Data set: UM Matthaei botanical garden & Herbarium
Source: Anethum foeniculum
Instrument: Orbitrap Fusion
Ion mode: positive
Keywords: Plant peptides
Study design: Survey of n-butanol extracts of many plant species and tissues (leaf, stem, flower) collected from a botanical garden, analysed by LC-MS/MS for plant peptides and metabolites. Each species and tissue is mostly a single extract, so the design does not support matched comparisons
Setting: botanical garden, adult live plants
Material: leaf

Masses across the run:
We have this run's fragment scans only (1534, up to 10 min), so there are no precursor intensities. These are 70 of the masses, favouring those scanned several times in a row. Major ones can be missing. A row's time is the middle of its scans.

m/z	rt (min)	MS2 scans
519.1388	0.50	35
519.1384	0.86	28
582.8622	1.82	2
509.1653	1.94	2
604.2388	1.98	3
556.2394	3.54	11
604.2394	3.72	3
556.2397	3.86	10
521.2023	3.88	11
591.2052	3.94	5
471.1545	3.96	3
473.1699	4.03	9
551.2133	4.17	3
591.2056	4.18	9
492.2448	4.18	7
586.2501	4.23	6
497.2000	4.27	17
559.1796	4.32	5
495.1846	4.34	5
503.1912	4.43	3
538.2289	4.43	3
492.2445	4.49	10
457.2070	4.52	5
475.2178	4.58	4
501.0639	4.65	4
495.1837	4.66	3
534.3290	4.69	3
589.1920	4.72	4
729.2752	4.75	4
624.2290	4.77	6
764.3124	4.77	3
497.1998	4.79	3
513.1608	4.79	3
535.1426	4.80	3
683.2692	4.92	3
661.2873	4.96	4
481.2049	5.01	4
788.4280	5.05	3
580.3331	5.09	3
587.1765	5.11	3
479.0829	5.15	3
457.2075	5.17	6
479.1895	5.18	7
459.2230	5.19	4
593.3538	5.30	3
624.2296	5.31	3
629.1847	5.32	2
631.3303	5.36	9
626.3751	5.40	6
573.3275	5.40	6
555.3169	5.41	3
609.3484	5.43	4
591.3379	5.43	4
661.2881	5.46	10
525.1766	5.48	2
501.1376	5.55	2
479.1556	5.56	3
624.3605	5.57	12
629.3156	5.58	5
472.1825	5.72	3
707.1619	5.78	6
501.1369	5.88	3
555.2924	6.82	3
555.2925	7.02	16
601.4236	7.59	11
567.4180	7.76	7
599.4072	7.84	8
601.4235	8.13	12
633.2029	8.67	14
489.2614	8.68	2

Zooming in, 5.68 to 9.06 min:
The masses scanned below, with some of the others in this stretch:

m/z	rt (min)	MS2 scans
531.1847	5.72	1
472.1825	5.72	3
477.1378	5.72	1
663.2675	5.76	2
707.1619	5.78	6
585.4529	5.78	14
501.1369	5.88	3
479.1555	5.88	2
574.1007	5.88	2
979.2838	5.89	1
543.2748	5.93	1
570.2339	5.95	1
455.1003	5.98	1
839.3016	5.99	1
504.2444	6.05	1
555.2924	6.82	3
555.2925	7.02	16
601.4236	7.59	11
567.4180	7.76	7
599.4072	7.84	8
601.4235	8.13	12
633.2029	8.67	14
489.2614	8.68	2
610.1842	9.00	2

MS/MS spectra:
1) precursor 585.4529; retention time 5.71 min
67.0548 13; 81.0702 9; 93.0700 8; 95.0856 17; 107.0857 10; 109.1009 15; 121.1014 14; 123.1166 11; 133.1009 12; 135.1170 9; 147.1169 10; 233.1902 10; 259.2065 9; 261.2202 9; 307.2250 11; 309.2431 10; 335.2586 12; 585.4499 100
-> Assigned product ions: 335.2586 C21H35O3+, 133.1009 C10H13+, 121.1014 C9H13+, 109.1009 C8H13+, 95.0856 C7H11+, 67.0548 C5H7+. Ion formula probably C37H61O5+.

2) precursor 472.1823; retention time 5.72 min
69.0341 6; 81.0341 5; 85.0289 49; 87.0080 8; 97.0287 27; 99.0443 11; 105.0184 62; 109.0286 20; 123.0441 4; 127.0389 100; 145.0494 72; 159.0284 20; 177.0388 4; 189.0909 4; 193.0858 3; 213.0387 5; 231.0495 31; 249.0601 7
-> Assigned product ions: 231.0495 C9H11O7+, 145.0494 C6H9O4+, 127.0389 C6H7O3+, 105.0184 C3H5O4+, 97.0287 C5H5O2+, 85.0289 C4H5O2+. Likely formula C21H26O11 ([M+NH4]+, ion C21H30NO11+).

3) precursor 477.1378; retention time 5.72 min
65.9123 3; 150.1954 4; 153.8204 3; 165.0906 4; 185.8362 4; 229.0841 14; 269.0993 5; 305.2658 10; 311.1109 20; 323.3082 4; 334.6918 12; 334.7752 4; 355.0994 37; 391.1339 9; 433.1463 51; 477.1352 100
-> Comes out with scan 2, and together they fit one molecule, C21H26O11, as [M+NH4]+ there and [M+Na]+ here. So this ion is probably C21H26NaO11+.
Structure candidates for C21H26O11 [M+Na]+, most likely first: CC(=CCOC(=O)c1ccccc1)COC1OC(COC(=O)CC(=O)O)C(O)C(O)C1O (in silico) (15%); other (85%)

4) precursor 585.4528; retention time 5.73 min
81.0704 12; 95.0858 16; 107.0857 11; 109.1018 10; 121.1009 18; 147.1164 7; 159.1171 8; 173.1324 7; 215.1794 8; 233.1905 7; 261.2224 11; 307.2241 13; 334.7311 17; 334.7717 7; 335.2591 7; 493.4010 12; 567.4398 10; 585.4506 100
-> Assigned ions: 121.1009 C9H13+, 107.0857 C8H11+, 95.0858 C7H11+, 81.0704 C6H9+. Ion formula probably C37H61O5+.

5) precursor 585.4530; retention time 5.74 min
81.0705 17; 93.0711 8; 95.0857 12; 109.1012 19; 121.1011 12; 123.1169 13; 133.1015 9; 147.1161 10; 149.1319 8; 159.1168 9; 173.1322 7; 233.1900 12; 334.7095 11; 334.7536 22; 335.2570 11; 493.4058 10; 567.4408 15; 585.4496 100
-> Fragments: 567.4408 C37H59O4+, 123.1169 C9H15+, 109.1012 C8H13+, 81.0705 C6H9+. Ion formula probably C37H61O5+.

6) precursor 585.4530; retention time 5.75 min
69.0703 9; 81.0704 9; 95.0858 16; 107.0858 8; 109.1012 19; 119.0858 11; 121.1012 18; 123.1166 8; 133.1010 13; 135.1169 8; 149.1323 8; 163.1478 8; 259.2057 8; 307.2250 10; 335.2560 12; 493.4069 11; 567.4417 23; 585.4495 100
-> Neutral losses: H2O to 567.4417. Ion formula probably C37H61O5+.

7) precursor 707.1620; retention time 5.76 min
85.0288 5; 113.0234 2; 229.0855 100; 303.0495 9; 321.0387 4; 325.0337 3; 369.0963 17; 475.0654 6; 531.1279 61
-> Neutral losses: C6H8O6 to 531.1279. Tentative formulas, best first: C35H31O16+, score 0.77. Top candidate: [M+H]+ of C35H30O16. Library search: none.

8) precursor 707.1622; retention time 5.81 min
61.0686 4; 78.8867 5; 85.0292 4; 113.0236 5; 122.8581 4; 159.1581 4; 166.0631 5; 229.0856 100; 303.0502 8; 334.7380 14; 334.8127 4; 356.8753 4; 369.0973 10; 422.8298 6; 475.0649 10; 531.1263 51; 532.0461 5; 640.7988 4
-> Low-mass fragments fit 113.0236 C5H5O3+. Tentative formulas, best first: C35H31O16+, score 0.58. Top candidate: [M+H]+ of C35H30O16. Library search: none.

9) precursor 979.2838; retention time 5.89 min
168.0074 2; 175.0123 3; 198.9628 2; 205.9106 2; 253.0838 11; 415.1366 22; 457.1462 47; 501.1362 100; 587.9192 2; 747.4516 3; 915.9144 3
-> Fragment formulas: 415.1366 C20H24NaO8+, 253.0838 C14H14NaO3+. Ion formula probably C46H52NaO22+.

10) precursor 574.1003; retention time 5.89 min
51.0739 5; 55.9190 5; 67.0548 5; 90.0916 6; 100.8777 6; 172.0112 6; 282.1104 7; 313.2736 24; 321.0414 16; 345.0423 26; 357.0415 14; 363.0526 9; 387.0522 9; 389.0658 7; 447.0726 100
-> Low-mass fragments fit 90.0916 C4H12NO+, 67.0548 C5H7+. No confident formula. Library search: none.

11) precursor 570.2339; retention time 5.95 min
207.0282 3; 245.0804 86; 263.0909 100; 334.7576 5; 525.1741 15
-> Fragment formulas: 525.1741 C28H29O10+, 263.0909 C14H15O5+, 245.0804 C14H13O4+. Ion formula probably C30H36NO10+.

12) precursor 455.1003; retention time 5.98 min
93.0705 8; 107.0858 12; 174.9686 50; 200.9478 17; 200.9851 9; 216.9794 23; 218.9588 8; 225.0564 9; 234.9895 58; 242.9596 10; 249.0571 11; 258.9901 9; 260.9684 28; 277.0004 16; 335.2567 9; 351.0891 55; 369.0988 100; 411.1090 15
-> Neutral losses: C3H2O3 to 369.0988. Low-mass fragments fit 107.0858 C8H11+, 93.0705 C7H9+. No confident formula. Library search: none.

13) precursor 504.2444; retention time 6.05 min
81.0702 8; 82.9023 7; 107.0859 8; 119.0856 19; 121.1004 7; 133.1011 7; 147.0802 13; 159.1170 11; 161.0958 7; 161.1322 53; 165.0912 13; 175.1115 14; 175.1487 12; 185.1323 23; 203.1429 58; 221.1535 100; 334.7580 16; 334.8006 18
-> Fragment formulas: 221.1535 C14H21O2+, 203.1429 C14H19O+, 185.1323 C14H17+, 175.1115 C12H15O+, 161.1322 C12H17+, 119.0856 C9H11+. Likely formula C23H34O11 ([M+NH4]+, ion C23H38NO11+).

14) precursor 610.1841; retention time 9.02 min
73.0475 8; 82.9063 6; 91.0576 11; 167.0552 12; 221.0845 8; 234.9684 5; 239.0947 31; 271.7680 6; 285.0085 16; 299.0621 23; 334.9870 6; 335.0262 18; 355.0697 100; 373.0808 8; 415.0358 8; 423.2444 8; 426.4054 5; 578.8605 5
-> Reads as siloxane background ion. A better scan would help confirm this.

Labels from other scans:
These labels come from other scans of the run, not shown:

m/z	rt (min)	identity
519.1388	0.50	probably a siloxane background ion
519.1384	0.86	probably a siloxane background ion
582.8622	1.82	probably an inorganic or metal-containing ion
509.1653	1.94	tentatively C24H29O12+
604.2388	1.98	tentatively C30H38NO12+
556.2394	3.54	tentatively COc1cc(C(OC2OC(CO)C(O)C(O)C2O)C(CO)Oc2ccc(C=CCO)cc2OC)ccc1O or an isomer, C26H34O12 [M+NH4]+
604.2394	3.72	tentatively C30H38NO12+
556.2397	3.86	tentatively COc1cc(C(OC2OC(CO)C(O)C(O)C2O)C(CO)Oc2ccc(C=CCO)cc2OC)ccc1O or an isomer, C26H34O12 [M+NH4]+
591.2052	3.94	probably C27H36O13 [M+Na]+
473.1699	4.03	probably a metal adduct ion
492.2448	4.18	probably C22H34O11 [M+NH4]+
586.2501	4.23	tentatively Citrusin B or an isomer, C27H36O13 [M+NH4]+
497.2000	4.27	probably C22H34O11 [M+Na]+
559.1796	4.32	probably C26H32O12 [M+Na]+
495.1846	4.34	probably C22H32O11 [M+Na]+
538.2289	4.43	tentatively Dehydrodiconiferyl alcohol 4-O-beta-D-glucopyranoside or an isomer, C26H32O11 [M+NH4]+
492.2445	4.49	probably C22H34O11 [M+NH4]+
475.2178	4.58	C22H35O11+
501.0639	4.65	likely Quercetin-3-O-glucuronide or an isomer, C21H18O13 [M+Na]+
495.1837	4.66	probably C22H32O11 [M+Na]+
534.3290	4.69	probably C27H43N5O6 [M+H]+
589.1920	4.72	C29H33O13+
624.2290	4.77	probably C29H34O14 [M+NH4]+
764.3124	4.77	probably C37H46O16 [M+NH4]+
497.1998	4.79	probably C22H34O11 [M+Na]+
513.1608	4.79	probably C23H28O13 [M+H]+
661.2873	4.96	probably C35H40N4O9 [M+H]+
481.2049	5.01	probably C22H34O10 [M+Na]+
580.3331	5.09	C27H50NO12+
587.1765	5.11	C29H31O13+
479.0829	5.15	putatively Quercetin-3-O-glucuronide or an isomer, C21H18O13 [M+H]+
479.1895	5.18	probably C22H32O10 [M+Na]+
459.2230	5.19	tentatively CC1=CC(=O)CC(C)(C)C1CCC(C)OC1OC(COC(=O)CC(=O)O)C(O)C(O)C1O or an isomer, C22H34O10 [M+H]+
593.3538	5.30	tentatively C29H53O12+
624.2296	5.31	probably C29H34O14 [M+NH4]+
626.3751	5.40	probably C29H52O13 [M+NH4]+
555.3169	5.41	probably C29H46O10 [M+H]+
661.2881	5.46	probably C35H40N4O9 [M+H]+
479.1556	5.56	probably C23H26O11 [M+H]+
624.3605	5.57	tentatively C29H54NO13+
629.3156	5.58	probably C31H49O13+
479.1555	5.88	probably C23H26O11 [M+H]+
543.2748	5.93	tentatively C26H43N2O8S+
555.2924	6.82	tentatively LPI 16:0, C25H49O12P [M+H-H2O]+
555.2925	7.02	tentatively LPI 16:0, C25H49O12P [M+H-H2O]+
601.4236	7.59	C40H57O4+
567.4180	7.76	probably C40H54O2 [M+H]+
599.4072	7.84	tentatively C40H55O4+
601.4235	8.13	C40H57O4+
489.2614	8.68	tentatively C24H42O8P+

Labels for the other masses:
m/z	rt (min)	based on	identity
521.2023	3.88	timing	probably [M+H-H2O]+ of the molecule that gives 556.2397 (C26H34O12)
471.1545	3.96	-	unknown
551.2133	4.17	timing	probably [M+H-H2O]+ of the molecule that gives 586.2501 (tentatively Citrusin B or an isomer)
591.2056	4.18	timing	probably [M+Na]+ of the molecule that gives 586.2501 (tentatively Citrusin B or an isomer)
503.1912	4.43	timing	probably [M+H-H2O]+ of the molecule that gives 538.2289 (C26H32O11)
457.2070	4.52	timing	probably [M+H-H2O]+ of the molecule that gives 492.2445 (C22H34O11)
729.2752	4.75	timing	probably [M+H-H2O]+ of the molecule that gives 764.3124 (C37H46O16)
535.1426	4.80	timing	probably [M+Na]+ of the molecule that gives 513.1608 (C23H28O13)
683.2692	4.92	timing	probably [M+Na]+ of the molecule that gives 661.2873 (C35H40N4O9)
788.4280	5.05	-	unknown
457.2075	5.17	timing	probably [M+H]+ of the molecule that gives 479.1895 (C22H32O10)
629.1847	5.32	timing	probably [M+Na]+ of the molecule that gives 624.2296 (C29H34O14)
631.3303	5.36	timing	probably [M+Na]+ of the molecule that gives 626.3751 (C29H52O13)
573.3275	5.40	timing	probably [M+H-2H2O]+ of the molecule that gives 626.3751 (C29H52O13)
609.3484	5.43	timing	probably [M+H]+ of the molecule that gives 626.3751 (C29H52O13)
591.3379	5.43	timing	probably [M+H-H2O]+ of the molecule that gives 626.3751 (C29H52O13)
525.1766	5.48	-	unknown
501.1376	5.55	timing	probably [M+Na]+ of the molecule that gives 479.1556 (C23H26O11)
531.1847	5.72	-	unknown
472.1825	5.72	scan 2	probably C21H26O11 [M+NH4]+
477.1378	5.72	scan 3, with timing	probably [M+Na]+ of the molecule that gives 472.1825 (C21H26O11)
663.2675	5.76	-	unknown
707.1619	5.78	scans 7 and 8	unknown
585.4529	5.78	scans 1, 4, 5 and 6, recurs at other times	tentatively C37H61O5+ (perhaps background, or a peak's tail)
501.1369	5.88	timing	probably [M+Na]+ of the molecule that gives 479.1555 (C23H26O11)
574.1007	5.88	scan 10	unknown
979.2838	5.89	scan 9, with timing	probably [2M+Na]+ of the molecule that gives 479.1555 (C23H26O11)
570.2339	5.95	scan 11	tentatively C30H36NO10+
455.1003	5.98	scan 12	unknown
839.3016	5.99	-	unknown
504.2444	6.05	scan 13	probably C23H34O11 [M+NH4]+
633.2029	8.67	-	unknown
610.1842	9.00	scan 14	probably a siloxane background ion

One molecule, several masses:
- At 3.86 min, 2 masses probably come from one molecule, tentatively COc1cc(C(OC2OC(CO)C(O)C(O)C2O)C(CO)Oc2ccc(C=CCO)cc2OC)ccc1O or an isomer (C26H34O12): 556.2397 [M+NH4]+ and 521.2023 [M+H-H2O]+.
- At 4.23 min, 3 masses probably come from one molecule, tentatively Citrusin B or an isomer (C27H36O13): 586.2501 [M+NH4]+, 591.2056 [M+Na]+ and 551.2133 [M+H-H2O]+.
- At 4.43 min, 2 masses probably come from one molecule, tentatively Dehydrodiconiferyl alcohol 4-O-beta-D-glucopyranoside or an isomer (C26H32O11): 538.2289 [M+NH4]+ and 503.1912 [M+H-H2O]+.
- At 4.49 min, 2 masses probably come from one molecule, C22H34O11: 492.2445 [M+NH4]+ and 457.2070 [M+H-H2O]+.
- At 4.77 min, 2 masses probably come from one molecule, C37H46O16: 764.3124 [M+NH4]+ and 729.2752 [M+H-H2O]+.
- At 4.79 min, 2 masses probably come from one molecule, C23H28O13: 513.1608 [M+H]+ and 535.1426 [M+Na]+.
- At 4.96 min, 2 masses probably come from one molecule, C35H40N4O9: 661.2873 [M+H]+ and 683.2692 [M+Na]+.
- At 5.18 min, 2 masses probably come from one molecule, C22H32O10: 479.1895 [M+Na]+ and 457.2075 [M+H]+.
- At 5.31 min, 2 masses probably come from one molecule, C29H34O14: 624.2296 [M+NH4]+ and 629.1847 [M+Na]+.
- At 5.40 min, 5 masses probably come from one molecule, C29H52O13: 626.3751 [M+NH4]+, 609.3484 [M+H]+, 631.3303 [M+Na]+, 591.3379 [M+H-H2O]+ and 573.3275 [M+H-2H2O]+.
- At 5.56 min, 2 masses probably come from one molecule, C23H26O11: 479.1556 [M+H]+ and 501.1376 [M+Na]+.
- At 5.72 min, 2 masses probably come from one molecule, C21H26O11: 472.1825 [M+NH4]+ and 477.1378 [M+Na]+.
- At 5.88 min, 3 masses probably come from one molecule, C23H26O11: 479.1555 [M+H]+, 501.1369 [M+Na]+ and 979.2838 [2M+Na]+.